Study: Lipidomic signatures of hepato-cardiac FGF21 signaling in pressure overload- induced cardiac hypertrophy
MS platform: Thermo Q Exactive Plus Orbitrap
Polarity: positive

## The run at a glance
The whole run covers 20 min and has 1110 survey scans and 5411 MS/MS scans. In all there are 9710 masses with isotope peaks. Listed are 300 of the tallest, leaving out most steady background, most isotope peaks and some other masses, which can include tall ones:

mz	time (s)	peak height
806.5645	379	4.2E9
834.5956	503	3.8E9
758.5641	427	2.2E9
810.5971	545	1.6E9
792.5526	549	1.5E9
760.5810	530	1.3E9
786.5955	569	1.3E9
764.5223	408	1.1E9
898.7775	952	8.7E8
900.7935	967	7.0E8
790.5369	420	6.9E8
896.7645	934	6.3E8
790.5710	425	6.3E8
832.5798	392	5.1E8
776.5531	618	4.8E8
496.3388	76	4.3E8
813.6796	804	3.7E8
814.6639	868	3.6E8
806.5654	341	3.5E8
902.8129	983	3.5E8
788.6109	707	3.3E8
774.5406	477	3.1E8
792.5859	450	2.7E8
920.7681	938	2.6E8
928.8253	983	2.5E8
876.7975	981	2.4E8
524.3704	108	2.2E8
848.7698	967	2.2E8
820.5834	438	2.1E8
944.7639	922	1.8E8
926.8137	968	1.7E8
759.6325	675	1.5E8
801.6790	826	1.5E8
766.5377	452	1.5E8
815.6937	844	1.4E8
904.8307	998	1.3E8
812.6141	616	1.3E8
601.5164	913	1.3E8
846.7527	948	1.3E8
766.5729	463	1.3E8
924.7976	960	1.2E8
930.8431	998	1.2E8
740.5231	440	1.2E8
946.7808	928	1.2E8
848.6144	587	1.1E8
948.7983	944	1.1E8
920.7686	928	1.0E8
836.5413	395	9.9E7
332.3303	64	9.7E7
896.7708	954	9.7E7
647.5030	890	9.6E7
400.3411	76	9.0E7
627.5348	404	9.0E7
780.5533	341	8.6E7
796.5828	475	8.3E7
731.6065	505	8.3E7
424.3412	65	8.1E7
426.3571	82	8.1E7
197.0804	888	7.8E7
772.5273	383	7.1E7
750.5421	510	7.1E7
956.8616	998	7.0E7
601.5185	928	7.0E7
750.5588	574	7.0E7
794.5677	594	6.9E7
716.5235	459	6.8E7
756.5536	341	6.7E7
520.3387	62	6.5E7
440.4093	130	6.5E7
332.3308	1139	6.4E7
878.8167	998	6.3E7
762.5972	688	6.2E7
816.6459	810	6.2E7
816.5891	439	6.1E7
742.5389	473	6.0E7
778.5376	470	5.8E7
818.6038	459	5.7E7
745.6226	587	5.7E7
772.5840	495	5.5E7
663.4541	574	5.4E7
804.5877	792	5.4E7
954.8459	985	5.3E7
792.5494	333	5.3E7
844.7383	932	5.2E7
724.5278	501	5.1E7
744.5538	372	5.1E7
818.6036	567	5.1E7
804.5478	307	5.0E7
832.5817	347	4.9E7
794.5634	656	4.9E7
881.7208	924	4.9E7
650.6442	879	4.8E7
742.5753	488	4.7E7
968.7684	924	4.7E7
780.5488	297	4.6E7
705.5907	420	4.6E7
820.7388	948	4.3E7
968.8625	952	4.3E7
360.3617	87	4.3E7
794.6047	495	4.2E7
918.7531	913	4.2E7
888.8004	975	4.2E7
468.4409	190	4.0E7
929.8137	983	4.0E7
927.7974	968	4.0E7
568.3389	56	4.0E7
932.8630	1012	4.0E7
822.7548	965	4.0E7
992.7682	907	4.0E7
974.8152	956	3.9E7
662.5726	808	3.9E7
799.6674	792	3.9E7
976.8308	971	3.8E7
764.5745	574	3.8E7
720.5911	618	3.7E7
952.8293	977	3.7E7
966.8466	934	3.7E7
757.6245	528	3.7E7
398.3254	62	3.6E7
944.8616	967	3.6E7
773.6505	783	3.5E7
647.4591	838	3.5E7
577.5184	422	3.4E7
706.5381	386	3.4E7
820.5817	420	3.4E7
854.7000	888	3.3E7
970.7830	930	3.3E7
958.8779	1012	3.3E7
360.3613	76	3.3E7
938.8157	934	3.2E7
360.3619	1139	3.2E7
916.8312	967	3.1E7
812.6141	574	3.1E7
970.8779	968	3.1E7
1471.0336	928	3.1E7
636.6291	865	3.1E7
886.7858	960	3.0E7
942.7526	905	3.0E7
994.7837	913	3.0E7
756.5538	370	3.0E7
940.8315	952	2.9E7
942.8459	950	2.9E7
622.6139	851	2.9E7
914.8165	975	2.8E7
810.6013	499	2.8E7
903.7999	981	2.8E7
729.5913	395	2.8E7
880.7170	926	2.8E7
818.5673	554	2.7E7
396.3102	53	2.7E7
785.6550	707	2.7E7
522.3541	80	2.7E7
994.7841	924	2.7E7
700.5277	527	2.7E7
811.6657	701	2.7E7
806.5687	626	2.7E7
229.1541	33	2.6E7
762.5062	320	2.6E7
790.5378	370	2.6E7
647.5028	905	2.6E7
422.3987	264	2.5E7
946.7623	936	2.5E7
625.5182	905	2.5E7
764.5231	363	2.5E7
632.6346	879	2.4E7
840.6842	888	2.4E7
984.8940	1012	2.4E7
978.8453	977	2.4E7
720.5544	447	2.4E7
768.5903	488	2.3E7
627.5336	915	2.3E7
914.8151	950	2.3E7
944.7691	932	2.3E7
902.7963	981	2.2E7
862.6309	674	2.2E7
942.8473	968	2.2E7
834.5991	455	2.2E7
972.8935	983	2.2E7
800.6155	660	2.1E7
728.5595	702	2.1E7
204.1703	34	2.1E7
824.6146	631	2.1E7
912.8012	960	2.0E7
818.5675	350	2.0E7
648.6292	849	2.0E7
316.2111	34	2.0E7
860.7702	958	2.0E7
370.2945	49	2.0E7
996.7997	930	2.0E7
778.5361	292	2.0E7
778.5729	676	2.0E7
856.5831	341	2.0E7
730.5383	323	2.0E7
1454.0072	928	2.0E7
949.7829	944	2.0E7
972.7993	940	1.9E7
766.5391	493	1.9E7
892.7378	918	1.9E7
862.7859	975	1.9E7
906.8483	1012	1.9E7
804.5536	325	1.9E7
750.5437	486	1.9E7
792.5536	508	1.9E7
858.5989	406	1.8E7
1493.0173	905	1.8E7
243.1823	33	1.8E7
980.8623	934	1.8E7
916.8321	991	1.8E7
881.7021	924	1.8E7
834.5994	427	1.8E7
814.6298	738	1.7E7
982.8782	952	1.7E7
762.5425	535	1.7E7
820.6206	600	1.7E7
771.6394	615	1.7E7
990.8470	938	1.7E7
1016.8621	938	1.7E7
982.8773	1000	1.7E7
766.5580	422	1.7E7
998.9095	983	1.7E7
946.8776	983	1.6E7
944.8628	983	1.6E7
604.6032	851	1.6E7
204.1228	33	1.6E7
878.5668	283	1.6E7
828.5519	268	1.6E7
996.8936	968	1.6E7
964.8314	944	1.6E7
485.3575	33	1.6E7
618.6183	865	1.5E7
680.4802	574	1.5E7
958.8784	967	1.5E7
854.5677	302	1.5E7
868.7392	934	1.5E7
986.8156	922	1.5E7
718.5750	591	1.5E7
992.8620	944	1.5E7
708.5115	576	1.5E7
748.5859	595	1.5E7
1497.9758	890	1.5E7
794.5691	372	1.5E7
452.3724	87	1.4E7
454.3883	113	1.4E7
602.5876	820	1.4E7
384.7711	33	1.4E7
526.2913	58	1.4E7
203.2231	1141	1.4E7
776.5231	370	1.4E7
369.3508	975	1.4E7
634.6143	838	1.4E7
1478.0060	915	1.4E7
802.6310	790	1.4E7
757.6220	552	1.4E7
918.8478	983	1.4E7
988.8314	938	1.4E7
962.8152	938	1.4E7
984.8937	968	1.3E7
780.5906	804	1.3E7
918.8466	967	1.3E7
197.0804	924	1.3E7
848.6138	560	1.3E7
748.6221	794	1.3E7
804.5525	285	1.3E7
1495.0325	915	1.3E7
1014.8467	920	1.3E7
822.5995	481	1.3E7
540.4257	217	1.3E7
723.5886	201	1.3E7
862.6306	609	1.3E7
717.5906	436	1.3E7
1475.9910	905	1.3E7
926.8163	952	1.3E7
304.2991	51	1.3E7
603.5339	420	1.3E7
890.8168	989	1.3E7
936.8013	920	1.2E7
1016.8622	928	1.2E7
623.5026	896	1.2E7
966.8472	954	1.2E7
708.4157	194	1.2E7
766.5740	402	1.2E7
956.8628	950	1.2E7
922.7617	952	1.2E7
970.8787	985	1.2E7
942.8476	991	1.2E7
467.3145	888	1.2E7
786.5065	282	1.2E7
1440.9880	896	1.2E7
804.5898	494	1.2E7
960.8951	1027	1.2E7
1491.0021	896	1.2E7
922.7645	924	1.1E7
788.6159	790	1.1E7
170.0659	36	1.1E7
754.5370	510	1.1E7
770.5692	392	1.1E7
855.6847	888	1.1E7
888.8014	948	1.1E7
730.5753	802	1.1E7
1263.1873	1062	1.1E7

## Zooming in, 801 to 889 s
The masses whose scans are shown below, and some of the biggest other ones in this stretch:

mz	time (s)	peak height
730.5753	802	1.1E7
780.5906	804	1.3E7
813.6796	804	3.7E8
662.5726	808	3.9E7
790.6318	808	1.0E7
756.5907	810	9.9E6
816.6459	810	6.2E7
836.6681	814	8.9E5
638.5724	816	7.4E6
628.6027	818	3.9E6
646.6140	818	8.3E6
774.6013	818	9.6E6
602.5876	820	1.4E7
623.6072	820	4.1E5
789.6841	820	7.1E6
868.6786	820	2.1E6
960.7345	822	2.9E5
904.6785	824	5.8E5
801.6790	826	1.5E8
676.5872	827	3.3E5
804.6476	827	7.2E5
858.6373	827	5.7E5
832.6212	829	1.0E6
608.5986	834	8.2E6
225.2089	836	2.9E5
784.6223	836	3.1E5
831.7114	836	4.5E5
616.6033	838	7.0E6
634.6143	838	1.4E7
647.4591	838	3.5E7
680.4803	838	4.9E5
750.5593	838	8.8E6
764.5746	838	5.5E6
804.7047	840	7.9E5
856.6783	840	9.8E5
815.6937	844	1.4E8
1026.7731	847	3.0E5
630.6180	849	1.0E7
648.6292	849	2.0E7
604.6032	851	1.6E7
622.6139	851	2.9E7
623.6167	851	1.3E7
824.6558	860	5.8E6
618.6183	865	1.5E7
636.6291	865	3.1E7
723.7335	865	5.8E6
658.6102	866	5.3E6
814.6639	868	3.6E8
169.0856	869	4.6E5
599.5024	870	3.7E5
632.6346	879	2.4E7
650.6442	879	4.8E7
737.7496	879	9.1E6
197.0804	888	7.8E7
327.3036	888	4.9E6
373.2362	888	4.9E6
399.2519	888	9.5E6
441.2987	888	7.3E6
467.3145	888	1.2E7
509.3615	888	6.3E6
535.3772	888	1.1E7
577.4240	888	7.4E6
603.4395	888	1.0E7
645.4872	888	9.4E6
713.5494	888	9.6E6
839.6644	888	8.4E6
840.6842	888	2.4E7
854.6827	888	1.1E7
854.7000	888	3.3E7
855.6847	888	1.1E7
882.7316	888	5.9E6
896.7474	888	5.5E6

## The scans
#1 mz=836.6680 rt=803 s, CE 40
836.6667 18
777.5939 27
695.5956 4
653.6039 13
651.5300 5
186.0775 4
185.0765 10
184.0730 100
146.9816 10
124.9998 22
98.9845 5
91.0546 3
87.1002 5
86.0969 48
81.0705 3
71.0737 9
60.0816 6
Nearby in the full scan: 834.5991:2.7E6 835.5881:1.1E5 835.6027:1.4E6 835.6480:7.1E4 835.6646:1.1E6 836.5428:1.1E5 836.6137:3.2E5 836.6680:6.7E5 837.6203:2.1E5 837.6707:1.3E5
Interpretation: Ion formula probably C47H93N2NaO6P+. Estimated probability 0.90. Likely class: Sphingolipids. What was isolated is the M+1 isotope of that ion.

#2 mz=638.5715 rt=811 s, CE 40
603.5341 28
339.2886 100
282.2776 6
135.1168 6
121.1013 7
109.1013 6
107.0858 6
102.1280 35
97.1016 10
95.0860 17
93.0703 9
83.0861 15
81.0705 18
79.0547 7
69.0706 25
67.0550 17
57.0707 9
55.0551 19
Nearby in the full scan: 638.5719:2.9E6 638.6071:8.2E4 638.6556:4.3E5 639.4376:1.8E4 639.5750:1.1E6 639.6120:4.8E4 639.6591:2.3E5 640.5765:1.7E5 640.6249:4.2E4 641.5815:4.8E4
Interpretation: Ion formula C39H76NO5+; adduct and structure open. Estimated probability 1.00. Likely class: Glycerolipids.
Annotated peaks: 55.0551 = C4H7+ | 57.0707 = C4H9+ | 67.0550 = C5H7+ | 69.0706 = C5H9+ | 79.0547 = C6H7+ | 81.0705 = C6H9+ | 83.0861 = C6H11+ | 93.0703 = C7H9+ | 95.0860 = C7H11+ | 97.1016 = C7H13+ | 107.0858 = C8H11+ | 109.1013 = C8H13+ | 121.1013 = C9H13+ | 135.1168 = C10H15+ | 339.2886 = C21H39O3+ | 603.5341 = C39H71O4+ loss of H2O + NH3

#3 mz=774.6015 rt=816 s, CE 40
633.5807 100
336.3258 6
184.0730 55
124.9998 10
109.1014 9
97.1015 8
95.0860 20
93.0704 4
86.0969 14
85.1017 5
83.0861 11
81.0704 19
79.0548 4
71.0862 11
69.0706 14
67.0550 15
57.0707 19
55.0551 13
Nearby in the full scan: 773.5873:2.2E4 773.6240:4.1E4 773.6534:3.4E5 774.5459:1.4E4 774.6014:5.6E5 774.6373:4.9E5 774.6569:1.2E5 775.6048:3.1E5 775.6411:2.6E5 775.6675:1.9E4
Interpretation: Ion formula C43H85NO8P+; adduct and structure open. Estimated probability 1.00. Likely class: Glycerophospholipids.
Annotated peaks: 55.0551 = C4H7+ | 57.0707 = C4H9+ | 67.0550 = C5H7+ | 69.0706 = C5H9+ | 71.0862 = C5H11+ | 79.0548 = C6H7+ | 81.0704 = C6H9+ | 83.0861 = C6H11+ | 85.1017 = C6H13+ | 86.0969 = C5H12N+ | 93.0704 = C7H9+ | 95.0860 = C7H11+ | 97.1015 = C7H13+ | 109.1014 = C8H13+ | 124.9998 = C2H6O4P+ | 336.3258 = C22H42NO+ | 633.5807 = C41H77O4+

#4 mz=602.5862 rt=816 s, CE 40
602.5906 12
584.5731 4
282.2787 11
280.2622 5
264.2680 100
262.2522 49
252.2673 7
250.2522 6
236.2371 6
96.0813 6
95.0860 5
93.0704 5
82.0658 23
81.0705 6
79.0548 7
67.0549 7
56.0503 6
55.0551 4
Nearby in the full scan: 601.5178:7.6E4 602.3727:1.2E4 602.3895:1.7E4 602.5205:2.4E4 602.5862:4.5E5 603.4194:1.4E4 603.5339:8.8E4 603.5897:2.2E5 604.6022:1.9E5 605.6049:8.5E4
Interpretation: Ion formula C40H76NO2+; adduct and structure open. Estimated probability 1.00. Likely class: Fatty Acyls.
Annotated peaks: 55.0551 = C4H7+ | 56.0503 = C3H6N+ | 67.0549 = C5H7+ | 79.0548 = C6H7+ | 81.0705 = C6H9+ | 82.0658 = C5H8N+ | 93.0704 = C7H9+ | 95.0860 = C7H11+ | 96.0813 = C6H10N+ | 236.2371 = C16H30N+ | 250.2522 = C17H32N+ | 262.2522 = C18H32N+ | 264.2680 = C18H34N+ | 282.2787 = C18H36NO+ | 602.5906 = C40H76NO2+ precursor

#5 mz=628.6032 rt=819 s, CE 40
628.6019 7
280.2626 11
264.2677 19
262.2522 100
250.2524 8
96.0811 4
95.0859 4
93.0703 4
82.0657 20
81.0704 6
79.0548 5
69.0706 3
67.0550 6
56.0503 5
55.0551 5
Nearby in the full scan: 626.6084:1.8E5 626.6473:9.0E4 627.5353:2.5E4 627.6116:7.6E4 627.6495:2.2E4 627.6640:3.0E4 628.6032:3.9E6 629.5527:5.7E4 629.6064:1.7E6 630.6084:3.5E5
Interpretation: Ion formula C42H78NO2+; adduct and structure open. Estimated probability 0.99.
Annotated peaks: 55.0551 = C4H7+ | 56.0503 = C3H6N+ | 67.0550 = C5H7+ | 79.0548 = C6H7+ | 81.0704 = C6H9+ | 82.0657 = C5H8N+ | 95.0859 = C7H11+ | 96.0811 = C6H10N+ | 250.2524 = C17H32N+ | 262.2522 = C18H32N+ | 264.2677 = C18H34N+ | 280.2626 = C18H34NO+ | 628.6019 = C42H78NO2+ precursor

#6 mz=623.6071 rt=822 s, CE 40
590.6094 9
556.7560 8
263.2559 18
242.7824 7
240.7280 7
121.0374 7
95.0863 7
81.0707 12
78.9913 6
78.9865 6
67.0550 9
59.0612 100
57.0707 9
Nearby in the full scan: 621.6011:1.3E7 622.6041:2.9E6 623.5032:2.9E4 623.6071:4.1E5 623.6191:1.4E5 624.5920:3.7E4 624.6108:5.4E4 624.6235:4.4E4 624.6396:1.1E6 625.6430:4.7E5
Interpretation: Small ions: 95.0863 C7H11+, 81.0707 C6H9+, 67.0550 C5H7+, 59.0612 C2H7N2+, 57.0707 C4H9+. Candidate ion formulas, none certain: C39H79N2O3+ 0.33. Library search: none.

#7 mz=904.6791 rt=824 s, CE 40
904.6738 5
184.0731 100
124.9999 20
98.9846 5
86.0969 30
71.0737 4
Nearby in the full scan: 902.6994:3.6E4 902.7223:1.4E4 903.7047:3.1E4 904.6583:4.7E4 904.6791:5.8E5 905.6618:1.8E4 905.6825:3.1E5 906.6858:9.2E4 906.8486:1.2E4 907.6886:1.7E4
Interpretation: Ion formula C53H95NO8P+; adduct and structure open. Estimated probability 0.97. Likely class: Glycerophospholipids.
Annotated peaks: 86.0969 = C5H12N+ | 98.9846 = H4O4P+ | 124.9999 = C2H6O4P+ | 904.6738 = C53H95NO8P+ precursor

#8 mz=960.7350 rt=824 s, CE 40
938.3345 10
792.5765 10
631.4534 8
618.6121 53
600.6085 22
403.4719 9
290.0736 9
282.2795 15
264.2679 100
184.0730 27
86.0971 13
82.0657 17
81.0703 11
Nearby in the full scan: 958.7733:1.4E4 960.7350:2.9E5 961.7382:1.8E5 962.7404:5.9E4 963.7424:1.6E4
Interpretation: [M+H]+ of Hex2Cer 41:1;O2, C53H101NO13. Estimated probability 1.00.
Annotated peaks: 81.0703 = C6H9+ | 82.0657 = C5H8N+ | 86.0971 = C5H12N+ | 264.2679 = C18H34N+ | 282.2795 = C18H36NO+ | 290.0736 = C7H16NO11+ | 600.6085 = C41H78NO+

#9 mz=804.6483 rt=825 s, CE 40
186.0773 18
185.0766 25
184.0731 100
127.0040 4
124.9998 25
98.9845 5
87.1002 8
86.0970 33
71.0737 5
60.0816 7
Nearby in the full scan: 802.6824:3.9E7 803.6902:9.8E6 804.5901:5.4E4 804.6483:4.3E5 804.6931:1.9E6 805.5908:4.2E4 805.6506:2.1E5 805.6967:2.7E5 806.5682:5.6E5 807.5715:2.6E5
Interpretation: Likely formula C45H90NO8P ([M+H]+, ion C45H91NO8P+). Estimated probability 0.95. Likely class: Glycerophospholipids.
Annotated peaks: 60.0816 = C3H10N+ | 86.0970 = C5H12N+ | 98.9845 = H4O4P+ | 124.9998 = C2H6O4P+

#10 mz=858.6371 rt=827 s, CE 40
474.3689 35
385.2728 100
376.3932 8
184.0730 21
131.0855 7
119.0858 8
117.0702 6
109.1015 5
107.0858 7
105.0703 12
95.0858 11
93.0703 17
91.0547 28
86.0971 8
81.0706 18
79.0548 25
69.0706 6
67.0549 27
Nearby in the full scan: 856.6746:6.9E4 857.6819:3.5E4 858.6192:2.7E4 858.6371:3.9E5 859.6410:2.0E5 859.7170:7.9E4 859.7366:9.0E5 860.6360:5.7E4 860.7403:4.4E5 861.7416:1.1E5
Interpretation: Ion formula C51H89NO7P+; adduct and structure open. Estimated probability 0.98. Likely class: Glycerophospholipids.
Annotated peaks: 67.0549 = C5H7+ | 69.0706 = C5H9+ | 79.0548 = C6H7+ | 81.0706 = C6H9+ | 86.0971 = C5H12N+ | 91.0547 = C7H7+ | 93.0703 = C7H9+ | 95.0858 = C7H11+ | 105.0703 = C8H9+ | 107.0858 = C8H11+ | 109.1015 = C8H13+ | 117.0702 = C9H9+ | 119.0858 = C9H11+ | 131.0855 = C10H11+ | 376.3932 = C26H50N+ | 474.3689 = C30H50O4+•

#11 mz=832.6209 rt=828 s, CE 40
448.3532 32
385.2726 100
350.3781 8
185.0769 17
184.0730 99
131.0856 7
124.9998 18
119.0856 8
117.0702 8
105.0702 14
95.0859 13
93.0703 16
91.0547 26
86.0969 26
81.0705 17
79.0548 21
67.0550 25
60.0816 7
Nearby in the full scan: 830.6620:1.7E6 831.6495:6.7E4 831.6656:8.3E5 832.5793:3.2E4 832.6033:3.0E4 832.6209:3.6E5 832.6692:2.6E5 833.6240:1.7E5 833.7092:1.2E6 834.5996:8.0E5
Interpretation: Ion formula C49H87NO7P+; adduct and structure open. Estimated probability 0.97. Likely class: Glycerophospholipids.
Annotated peaks: 60.0816 = C3H10N+ | 67.0550 = C5H7+ | 79.0548 = C6H7+ | 81.0705 = C6H9+ | 86.0969 = C5H12N+ | 91.0547 = C7H7+ | 93.0703 = C7H9+ | 95.0859 = C7H11+ | 105.0702 = C8H9+ | 117.0702 = C9H9+ | 119.0856 = C9H11+ | 124.9998 = C2H6O4P+ | 131.0856 = C10H11+ | 350.3781 = C24H48N+ | 448.3532 = C28H48O4+•

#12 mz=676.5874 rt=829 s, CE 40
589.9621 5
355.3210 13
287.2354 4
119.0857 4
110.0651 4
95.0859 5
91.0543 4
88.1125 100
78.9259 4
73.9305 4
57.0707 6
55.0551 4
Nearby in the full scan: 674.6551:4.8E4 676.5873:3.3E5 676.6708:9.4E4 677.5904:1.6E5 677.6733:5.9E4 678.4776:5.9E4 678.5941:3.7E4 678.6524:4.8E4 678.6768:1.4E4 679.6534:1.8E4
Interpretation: Ion formula C42H78NO5+; adduct and structure open. Estimated probability 0.98. Likely class: Glycerolipids.
Annotated peaks: 55.0551 = C4H7+ | 57.0707 = C4H9+ | 91.0543 = C7H7+ | 95.0859 = C7H11+ | 355.3210 = C22H43O3+

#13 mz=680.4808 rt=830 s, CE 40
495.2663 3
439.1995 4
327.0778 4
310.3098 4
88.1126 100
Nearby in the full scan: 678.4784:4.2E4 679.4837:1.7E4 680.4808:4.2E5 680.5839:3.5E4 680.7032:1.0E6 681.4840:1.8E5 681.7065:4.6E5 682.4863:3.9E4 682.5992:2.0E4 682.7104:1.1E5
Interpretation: Ion formula C42H67NO4P+; adduct and structure open. Another ion of the same compound would help confirm this. Estimated probability 0.94.
Annotated peaks: 310.3098 = C20H40NO+

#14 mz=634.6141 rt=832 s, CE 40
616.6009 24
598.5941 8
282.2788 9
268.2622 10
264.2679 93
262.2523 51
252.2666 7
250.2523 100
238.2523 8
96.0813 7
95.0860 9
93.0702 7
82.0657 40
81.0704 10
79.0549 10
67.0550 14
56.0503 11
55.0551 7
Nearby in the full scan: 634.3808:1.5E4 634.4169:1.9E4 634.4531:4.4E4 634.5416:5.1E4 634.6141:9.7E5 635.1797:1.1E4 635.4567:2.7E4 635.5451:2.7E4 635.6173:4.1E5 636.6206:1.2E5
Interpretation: Level 3: Cer 41:2;O2 | C41H79NO3 | [M+H]+.
Annotated peaks: 55.0551 = C4H7+ | 56.0503 = C3H6N+ | 67.0550 = C5H7+ | 79.0549 = C6H7+ | 81.0704 = C6H9+ | 82.0657 = C5H8N+ | 93.0702 = C7H9+ | 95.0860 = C7H11+ | 96.0813 = C6H10N+ | 238.2523 = C16H32N+ | 250.2523 = C17H32N+ | 262.2523 = C18H32N+ | 264.2679 = C18H34N+ | 282.2788 = C18H36NO+ | 598.5941 = C41H76NO+ loss of 2 H2O | 616.6009 = C41H78NO2+ loss of H2O

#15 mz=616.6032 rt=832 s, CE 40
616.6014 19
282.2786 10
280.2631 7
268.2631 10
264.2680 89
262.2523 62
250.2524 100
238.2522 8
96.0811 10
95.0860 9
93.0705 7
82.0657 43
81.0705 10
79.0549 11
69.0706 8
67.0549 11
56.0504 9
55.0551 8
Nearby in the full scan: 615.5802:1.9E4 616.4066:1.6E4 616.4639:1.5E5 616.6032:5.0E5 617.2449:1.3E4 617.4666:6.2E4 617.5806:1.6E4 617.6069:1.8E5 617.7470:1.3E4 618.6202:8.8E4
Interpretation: Appears at about the same time as scan 14, and together they fit one molecule, C41H79NO3, as [M+H]+ there and [M+H-H2O]+ here. The ion is then C41H78NO2+.
Annotated peaks: 55.0551 = C4H7+ | 56.0504 = C3H6N+ | 67.0549 = C5H7+ | 69.0706 = C5H9+ | 79.0549 = C6H7+ | 81.0705 = C6H9+ | 82.0657 = C5H8N+ | 93.0705 = C7H9+ | 95.0860 = C7H11+ | 96.0811 = C6H10N+ | 238.2522 = C16H32N+ | 250.2524 = C17H32N+ | 262.2523 = C18H32N+ | 264.2680 = C18H34N+ | 268.2631 = C17H34NO+ | 280.2631 = C18H34NO+ | 282.2786 = C18H36NO+ | 616.6014 = C41H78NO2+ precursor

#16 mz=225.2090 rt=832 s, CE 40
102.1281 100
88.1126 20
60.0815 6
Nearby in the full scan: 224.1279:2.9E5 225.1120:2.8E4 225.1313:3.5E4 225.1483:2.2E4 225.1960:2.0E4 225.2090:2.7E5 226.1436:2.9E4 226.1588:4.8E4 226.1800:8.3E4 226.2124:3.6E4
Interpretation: Small ions: 102.1281 C6H16N+, 88.1126 C5H14N+, 60.0815 C3H10N+. No confident formula. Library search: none.

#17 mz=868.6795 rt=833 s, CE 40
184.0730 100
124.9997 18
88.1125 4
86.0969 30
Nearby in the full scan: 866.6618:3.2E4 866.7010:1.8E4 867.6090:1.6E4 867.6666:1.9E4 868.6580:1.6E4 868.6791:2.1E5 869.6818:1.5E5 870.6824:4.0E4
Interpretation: Lipid: PC 42:3 (C50H94NO8P, [M+H]+).
Annotated peaks: 86.0969 = C5H12N+ | 124.9997 = C2H6O4P+

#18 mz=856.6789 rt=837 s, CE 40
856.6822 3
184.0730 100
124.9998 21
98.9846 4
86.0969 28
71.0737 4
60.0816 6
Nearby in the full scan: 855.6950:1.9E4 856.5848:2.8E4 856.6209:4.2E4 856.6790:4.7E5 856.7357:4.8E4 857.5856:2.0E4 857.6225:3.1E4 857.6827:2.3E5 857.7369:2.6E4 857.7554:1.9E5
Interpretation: Ion formula C49H95NO8P+; adduct and structure open. Estimated probability 0.99. Likely class: Glycerophospholipids.
Annotated peaks: 60.0816 = C3H10N+ | 86.0969 = C5H12N+ | 124.9998 = C2H6O4P+ | 856.6822 = C49H95NO8P+ precursor

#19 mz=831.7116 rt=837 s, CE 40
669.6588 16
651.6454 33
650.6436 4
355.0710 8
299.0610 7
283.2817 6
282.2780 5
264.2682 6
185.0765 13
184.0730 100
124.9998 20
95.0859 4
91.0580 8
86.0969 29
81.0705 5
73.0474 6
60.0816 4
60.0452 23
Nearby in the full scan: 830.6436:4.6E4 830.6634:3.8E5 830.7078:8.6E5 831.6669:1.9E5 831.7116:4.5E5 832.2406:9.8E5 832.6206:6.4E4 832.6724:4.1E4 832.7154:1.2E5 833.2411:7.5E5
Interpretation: Neutral losses: C6H10O5 to 669.6588. Small ions: 86.0969 C5H12N+, 60.0452 C2H6NO+. No confident formula. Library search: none.

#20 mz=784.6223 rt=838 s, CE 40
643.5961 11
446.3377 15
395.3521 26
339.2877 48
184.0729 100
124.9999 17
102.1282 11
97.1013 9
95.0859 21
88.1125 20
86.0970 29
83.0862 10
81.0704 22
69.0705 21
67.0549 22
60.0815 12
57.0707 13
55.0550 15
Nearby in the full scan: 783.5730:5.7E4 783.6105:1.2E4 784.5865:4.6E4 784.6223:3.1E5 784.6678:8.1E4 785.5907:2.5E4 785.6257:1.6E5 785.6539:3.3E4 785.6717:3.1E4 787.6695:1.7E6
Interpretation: Ion formula C45H87NO7P+; adduct and structure open. Estimated probability 0.91. Likely class: Glycerophospholipids. A better scan would help confirm this.
Annotated peaks: 55.0550 = C4H7+ | 57.0707 = C4H9+ | 60.0815 = C3H10N+ | 67.0549 = C5H7+ | 69.0705 = C5H9+ | 81.0704 = C6H9+ | 83.0862 = C6H11+ | 86.0970 = C5H12N+ | 88.1125 = C5H14N+ | 95.0859 = C7H11+ | 97.1013 = C7H13+ | 102.1282 = C6H16N+ | 124.9999 = C2H6O4P+ | 395.3521 = C25H47O3+ | 446.3377 = C28H46O4+•

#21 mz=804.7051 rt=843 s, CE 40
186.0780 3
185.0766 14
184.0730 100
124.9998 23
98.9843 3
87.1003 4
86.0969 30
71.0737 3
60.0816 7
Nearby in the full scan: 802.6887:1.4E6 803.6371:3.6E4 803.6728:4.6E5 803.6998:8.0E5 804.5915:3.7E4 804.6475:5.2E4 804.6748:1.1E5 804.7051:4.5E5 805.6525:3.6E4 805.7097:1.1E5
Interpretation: Small ions: 86.0969 C5H12N+, 60.0816 C3H10N+. No confident formula. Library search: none.

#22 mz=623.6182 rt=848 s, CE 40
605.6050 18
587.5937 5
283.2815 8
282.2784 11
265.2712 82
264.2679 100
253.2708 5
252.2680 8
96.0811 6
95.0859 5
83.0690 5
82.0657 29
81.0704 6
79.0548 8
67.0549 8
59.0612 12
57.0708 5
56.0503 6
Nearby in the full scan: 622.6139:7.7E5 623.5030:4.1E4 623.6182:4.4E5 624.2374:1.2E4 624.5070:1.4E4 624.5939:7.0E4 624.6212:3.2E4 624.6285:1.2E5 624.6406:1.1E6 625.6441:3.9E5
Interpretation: Probably Cer 40:1;O2, C40H79NO3, as [M+H]+. What was isolated is the M+1 isotope of that ion. Estimated probability 0.86.

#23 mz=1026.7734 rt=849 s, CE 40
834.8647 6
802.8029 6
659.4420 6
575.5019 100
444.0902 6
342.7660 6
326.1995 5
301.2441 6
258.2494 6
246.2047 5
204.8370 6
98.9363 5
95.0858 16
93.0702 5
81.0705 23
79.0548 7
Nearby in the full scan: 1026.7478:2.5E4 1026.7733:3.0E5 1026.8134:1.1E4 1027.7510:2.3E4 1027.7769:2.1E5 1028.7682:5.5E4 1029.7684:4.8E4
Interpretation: Small ions: 95.0858 C7H11+, 93.0702 C7H9+, 81.0705 C6H9+, 79.0548 C6H7+. No confident formula. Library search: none.

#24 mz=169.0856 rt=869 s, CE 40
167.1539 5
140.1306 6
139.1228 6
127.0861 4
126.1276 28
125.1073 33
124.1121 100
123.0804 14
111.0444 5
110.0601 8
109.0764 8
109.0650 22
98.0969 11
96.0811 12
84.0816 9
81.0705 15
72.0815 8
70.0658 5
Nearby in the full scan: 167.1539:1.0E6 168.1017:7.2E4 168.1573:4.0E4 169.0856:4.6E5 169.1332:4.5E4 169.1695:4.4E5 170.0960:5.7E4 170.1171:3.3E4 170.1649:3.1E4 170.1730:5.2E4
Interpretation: Ion formula probably C9H13O3+. Possibly formed in the source. Much of the strong signal is not assigned to this ion. The spectrum may be mixed.

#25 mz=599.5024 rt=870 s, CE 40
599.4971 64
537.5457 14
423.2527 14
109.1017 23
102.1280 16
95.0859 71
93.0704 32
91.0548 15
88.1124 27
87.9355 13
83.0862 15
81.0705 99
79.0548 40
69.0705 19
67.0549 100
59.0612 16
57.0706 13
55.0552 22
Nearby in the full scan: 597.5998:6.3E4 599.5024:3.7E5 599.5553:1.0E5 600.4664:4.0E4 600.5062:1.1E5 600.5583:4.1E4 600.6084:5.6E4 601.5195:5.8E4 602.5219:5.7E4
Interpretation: Small ions: 109.1017 C8H13+, 102.1280 C6H16N+, 95.0859 C7H11+, 93.0704 C7H9+, 91.0548 C7H7+, 88.1124 C5H14N+, 83.0862 C6H11+, 81.0705 C6H9+, 79.0548 C6H7+, 69.0705 C5H9+, 67.0549 C5H7+, 59.0612 C2H7N2+, 57.0706 C4H9+, 55.0552 C4H7+. No confident formula. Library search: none.

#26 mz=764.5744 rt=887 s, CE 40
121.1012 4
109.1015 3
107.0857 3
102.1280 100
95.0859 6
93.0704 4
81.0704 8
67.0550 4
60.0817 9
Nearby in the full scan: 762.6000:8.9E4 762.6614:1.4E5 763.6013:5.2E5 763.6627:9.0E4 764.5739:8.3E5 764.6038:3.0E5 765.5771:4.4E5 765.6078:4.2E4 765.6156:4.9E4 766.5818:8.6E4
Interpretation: Small ions: 102.1280 C6H16N+, 95.0859 C7H11+, 81.0704 C6H9+, 60.0817 C3H10N+. No confident formula. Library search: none.

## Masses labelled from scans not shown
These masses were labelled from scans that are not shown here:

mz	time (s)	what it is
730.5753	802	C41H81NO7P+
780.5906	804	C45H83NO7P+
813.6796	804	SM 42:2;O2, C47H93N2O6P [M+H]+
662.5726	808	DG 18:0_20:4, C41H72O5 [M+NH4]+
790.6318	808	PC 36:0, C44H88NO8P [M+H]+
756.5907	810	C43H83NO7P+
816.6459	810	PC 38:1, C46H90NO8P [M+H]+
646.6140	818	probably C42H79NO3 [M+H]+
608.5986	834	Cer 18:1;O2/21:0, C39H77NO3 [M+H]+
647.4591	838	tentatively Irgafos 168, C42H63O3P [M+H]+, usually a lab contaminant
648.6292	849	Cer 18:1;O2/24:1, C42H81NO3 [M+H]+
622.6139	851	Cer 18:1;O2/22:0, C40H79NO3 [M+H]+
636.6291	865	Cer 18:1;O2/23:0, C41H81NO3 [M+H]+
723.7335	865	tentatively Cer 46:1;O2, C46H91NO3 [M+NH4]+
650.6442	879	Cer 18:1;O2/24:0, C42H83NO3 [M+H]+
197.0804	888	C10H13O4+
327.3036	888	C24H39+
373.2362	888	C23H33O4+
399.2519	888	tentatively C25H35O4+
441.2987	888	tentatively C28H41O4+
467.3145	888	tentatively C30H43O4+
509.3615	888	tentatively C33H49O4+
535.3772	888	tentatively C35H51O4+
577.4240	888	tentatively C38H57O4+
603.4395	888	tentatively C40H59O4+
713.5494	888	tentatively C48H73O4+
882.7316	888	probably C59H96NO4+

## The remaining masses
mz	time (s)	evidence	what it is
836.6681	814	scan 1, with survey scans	probably an isotope peak of 835.6643
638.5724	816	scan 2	C39H76NO5+
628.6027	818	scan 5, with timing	probably [M+H-H2O]+ of the molecule that gives 646.6140 (C42H79NO3)
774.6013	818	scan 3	C43H85NO8P+
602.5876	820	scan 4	C40H76NO2+
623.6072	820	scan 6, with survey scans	probably an isotope peak of 620.5983
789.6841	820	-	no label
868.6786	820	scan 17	PC 42:3, C50H94NO8P [M+H]+
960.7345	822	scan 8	Hex2Cer 41:1;O2, C53H101NO13 [M+H]+
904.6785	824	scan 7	C53H95NO8P+
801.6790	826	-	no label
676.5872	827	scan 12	C42H78NO5+
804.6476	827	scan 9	probably C45H90NO8P [M+H]+
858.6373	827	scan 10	C51H89NO7P+
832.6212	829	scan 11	C49H87NO7P+
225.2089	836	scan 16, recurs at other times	no label (perhaps background, or a peak's tail)
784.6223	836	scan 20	probably C45H87NO7P+
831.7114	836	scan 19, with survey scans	probably an isotope peak of 830.7076
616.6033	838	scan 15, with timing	probably [M+H-H2O]+ of the molecule that gives 634.6143 (Cer 41:2;O2)
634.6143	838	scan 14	Cer 41:2;O2, C41H79NO3 [M+H]+
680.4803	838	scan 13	probably C42H67NO4P+
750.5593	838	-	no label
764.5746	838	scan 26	no label
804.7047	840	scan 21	no label
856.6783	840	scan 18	C49H95NO8P+
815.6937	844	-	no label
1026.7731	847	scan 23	no label
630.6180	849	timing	probably [M+H-H2O]+ of the molecule that gives 648.6292 (Cer 18:1;O2/24:1)
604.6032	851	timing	probably [M+H-H2O]+ of the molecule that gives 622.6139 (Cer 18:1;O2/22:0)
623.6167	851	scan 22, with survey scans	probably an isotope peak of 622.6139
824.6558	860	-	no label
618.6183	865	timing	probably [M+H-H2O]+ of the molecule that gives 636.6291 (Cer 18:1;O2/23:0)
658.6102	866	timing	probably [M+Na]+ of the molecule that gives 636.6291 (Cer 18:1;O2/23:0)
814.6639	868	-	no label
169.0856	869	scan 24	tentatively C9H13O3+ (the spectrum may be mixed)
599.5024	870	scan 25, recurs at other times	no label (perhaps background, or a peak's tail)
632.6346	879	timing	probably [M+H-H2O]+ of the molecule that gives 650.6442 (Cer 18:1;O2/24:0)
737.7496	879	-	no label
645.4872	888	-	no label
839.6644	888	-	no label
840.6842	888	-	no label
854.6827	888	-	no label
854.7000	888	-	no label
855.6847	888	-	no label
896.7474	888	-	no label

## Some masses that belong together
- At 818 s, 2 masses probably come from one molecule, C42H79NO3: 646.6140 [M+H]+ and 628.6027 [M+H-H2O]+.
- At 838 s, 2 masses probably come from one molecule, Cer 41:2;O2 (C41H79NO3): 634.6143 [M+H]+ and 616.6033 [M+H-H2O]+.
- At 849 s, 2 masses probably come from one molecule, Cer 18:1;O2/24:1 (C42H81NO3): 648.6292 [M+H]+ and 630.6180 [M+H-H2O]+.
- At 851 s, 2 masses probably come from one molecule, Cer 18:1;O2/22:0 (C40H79NO3): 622.6139 [M+H]+ and 604.6032 [M+H-H2O]+.
- At 865 s, 3 masses probably come from one molecule, Cer 18:1;O2/23:0 (C41H81NO3): 636.6291 [M+H]+, 658.6102 [M+Na]+ and 618.6183 [M+H-H2O]+.
- At 879 s, 2 masses probably come from one molecule, Cer 18:1;O2/24:0 (C42H83NO3): 650.6442 [M+H]+ and 632.6346 [M+H-H2O]+.